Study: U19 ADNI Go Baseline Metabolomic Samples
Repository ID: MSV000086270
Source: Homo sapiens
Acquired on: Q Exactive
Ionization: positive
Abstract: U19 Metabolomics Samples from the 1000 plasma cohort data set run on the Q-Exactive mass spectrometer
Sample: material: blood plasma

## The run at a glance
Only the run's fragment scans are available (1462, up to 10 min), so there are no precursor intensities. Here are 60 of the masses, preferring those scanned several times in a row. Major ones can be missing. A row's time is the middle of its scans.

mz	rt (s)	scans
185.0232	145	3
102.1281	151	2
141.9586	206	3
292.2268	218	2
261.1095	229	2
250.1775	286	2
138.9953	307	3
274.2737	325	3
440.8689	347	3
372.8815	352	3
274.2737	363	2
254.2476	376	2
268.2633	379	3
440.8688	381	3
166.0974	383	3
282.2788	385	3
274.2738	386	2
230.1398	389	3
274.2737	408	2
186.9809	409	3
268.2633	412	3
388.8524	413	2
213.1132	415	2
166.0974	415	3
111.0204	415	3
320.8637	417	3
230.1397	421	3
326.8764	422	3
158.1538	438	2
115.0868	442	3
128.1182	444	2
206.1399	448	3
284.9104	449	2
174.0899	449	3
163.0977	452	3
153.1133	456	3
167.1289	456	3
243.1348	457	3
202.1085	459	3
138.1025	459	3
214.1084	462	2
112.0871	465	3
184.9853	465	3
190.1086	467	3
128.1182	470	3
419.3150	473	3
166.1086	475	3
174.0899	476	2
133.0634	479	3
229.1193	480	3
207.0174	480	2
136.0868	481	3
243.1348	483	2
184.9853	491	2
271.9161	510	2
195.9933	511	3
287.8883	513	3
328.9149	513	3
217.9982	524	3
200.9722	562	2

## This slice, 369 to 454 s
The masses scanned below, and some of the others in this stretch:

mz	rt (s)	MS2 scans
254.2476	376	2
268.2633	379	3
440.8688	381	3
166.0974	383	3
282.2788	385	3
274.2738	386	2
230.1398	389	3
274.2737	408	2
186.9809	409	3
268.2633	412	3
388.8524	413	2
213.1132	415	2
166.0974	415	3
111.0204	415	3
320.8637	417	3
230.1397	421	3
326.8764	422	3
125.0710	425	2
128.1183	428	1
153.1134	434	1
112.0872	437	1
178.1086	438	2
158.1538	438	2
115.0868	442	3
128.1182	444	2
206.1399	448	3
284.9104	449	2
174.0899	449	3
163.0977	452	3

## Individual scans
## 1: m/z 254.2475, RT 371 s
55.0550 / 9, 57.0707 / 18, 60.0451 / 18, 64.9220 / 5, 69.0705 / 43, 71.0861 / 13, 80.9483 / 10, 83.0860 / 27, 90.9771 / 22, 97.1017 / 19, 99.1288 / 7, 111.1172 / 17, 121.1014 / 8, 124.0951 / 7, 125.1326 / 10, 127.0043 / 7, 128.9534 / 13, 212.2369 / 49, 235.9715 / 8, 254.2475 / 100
Assigned ions: 212.2369 C14H30N+, 83.0860 C6H11+, 69.0705 C5H9+. The ion is C16H32NO+.
Chance of each structure:
N-[(Z)-tetradec-9-enyl]acetamide, CCCCC=CCCCCCCCCNC(C)=O as [M+H]+ 0.12
N-(3-hydroxytetradecan-2-yl)acetamide, CCCCCCCCCCCC(O)C(C)NC(C)=O as [M+H-H2O]+ 0.07
something else 0.81

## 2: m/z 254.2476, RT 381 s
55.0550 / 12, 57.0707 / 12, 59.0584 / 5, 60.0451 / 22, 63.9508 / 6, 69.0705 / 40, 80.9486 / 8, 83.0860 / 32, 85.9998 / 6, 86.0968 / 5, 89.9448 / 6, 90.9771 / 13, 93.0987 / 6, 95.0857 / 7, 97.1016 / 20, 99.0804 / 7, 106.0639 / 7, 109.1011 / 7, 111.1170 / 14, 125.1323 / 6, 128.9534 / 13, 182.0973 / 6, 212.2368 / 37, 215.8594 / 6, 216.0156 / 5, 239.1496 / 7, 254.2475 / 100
Assigned product ions: 212.2368 C14H30N+, 83.0860 C6H11+, 69.0705 C5H9+. The ion is C16H32NO+.
Chance of each structure:
N-[(Z)-tetradec-9-enyl]acetamide, CCCCC=CCCCCCCCCNC(C)=O as [M+H]+ 0.12
N-(3-hydroxytetradecan-2-yl)acetamide, CCCCCCCCCCCC(O)C(C)NC(C)=O as [M+H-H2O]+ 0.07
something else 0.81

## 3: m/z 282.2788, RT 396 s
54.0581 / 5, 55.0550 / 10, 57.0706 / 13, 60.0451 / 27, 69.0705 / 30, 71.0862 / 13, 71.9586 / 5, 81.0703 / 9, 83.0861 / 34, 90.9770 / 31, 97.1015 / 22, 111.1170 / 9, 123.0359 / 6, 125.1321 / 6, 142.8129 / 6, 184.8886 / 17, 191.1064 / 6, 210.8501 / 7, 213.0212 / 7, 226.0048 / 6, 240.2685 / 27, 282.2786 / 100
Fragment formulas: 240.2685 C16H34N+, 83.0861 C6H11+, 69.0705 C5H9+, 60.0451 C2H6NO+. The ion is C18H36NO+.

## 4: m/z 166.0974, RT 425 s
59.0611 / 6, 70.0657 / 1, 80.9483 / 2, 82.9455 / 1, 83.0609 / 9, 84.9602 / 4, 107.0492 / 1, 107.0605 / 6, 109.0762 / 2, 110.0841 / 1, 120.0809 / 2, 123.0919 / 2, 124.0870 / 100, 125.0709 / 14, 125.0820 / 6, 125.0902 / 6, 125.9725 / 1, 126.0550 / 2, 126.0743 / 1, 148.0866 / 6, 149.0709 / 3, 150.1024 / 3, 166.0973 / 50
Fragment formulas: 125.0709 C6H9N2O+, 124.0870 C6H10N3+, 107.0605 C6H7N2+, 83.0609 C4H7N2+. Ion C8H12N3O+, likely [M+H]+ of C8H11N3O; structure open.
Chance of each structure for C8H11N3O [M+H]+:
N-(2,5-dimethylpyrimidin-4-yl)acetamide, CC(=O)Nc1nc(C)ncc1C (in silico) 0.09
CC(=O)Nc1cnc(C)nc1C (in silico) 0.04
CC(=O)Nc1nc(C)cnc1C (in silico) 0.04
something else 0.83

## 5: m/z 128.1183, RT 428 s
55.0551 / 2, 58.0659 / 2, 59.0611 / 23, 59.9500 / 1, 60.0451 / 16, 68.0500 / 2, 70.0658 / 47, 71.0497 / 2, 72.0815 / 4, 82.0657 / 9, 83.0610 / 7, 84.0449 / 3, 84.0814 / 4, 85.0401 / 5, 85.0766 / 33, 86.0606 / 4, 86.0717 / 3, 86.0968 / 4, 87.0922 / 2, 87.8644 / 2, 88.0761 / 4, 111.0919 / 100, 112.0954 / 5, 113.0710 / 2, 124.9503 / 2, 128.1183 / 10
The ion is C6H14N3+.
Chance of each structure for C6H13N3 [M+H]+:
2-(2-methyl-4,5-dihydroimidazol-1-yl)ethanamine, CC1=NCCN1CCN 0.10
something else 0.90

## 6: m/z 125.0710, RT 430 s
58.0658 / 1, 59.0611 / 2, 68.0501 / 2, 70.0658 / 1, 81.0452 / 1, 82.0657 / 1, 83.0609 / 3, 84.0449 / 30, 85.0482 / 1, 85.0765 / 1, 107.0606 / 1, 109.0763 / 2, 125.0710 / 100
Fragments: 84.0449 C4H6NO+, 83.0609 C4H7N2+, 59.0611 C2H7N2+. The ion is C6H9N2O+.

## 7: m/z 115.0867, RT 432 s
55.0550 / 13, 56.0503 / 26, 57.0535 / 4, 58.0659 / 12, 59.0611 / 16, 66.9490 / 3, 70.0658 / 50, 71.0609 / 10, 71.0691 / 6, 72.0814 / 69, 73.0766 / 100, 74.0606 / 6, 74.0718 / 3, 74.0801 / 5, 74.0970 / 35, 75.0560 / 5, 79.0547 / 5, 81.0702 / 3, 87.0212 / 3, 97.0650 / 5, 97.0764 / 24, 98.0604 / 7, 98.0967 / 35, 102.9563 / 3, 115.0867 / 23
Assigned product ions: 73.0766 C3H9N2+, 72.0814 C4H10N+, 70.0658 C4H8N+. Ion C5H11N2O+, likely [M+H]+ of C5H10N2O; structure open.

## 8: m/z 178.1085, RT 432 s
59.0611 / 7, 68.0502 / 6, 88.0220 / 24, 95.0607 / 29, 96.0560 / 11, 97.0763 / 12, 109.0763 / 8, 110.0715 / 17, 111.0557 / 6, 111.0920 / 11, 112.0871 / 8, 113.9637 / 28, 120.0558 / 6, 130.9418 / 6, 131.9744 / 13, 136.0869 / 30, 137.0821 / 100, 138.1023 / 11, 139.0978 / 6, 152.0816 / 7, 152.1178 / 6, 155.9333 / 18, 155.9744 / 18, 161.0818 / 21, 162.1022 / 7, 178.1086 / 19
Assigned ions: 137.0821 C6H9N4+, 136.0869 C7H10N3+. The ion is C8H12N5+.

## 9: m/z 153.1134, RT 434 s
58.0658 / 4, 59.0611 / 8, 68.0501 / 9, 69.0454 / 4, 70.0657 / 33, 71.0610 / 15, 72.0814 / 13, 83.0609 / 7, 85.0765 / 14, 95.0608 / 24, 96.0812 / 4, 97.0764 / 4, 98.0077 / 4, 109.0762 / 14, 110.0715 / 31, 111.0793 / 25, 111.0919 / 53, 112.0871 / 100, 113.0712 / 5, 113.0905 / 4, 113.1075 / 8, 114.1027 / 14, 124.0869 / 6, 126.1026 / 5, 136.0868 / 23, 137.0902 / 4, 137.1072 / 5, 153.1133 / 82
Fragments: 112.0871 C5H10N3+, 111.0919 C6H11N2+. The ion is C7H13N4+.

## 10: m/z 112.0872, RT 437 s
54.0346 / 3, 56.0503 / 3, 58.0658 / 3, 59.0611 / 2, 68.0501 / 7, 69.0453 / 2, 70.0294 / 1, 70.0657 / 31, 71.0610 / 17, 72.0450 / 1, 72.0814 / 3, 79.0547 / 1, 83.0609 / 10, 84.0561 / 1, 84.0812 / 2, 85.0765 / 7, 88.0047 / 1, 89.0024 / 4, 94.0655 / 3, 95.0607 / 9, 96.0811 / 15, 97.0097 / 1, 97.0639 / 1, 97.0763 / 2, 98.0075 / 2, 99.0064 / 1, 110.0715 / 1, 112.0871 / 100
Peaks explained: 83.0609 C4H7N2+, 71.0610 C3H7N2+, 70.0657 C4H8N+. The ion is C5H10N3+.

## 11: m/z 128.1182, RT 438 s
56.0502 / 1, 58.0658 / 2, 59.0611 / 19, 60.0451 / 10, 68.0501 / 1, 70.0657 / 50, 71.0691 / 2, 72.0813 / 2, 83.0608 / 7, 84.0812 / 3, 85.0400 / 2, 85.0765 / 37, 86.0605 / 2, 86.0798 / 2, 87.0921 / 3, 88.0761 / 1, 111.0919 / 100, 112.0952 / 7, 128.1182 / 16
The ion is C6H14N3+.
Chance of each structure for C6H13N3 [M+H]+:
2-(2-methyl-4,5-dihydroimidazol-1-yl)ethanamine, CC1=NCCN1CCN 0.10
something else 0.90

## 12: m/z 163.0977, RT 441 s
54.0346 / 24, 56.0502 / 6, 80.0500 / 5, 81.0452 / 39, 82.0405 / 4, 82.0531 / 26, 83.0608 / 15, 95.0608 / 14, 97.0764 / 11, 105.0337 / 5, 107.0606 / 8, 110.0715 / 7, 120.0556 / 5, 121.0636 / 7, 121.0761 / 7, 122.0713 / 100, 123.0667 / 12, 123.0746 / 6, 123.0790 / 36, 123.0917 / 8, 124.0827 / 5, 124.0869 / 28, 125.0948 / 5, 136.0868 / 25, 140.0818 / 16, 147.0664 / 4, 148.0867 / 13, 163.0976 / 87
Peaks explained: 122.0713 C6H8N3+, 81.0452 C4H5N2+. The ion is C8H11N4+.

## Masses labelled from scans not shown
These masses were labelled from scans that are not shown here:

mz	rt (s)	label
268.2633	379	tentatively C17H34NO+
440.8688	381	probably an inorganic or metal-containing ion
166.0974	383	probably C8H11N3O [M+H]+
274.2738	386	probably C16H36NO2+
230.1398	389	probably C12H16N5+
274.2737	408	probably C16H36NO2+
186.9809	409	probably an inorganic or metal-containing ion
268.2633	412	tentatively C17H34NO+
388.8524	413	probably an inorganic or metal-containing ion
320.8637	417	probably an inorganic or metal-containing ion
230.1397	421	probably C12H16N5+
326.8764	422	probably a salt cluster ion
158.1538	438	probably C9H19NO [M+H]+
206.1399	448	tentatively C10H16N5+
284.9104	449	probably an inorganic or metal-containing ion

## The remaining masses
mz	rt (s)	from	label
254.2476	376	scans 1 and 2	C16H32NO+
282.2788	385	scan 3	C18H36NO+
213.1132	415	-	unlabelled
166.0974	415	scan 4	probably C8H11N3O [M+H]+
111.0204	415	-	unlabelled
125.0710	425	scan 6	C6H9N2O+
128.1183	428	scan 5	C6H14N3+
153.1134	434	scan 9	C7H13N4+
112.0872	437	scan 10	C5H10N3+
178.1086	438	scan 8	C8H12N5+
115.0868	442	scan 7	probably C5H10N2O [M+H]+
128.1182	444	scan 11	C6H14N3+
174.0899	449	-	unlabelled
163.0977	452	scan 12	C8H11N4+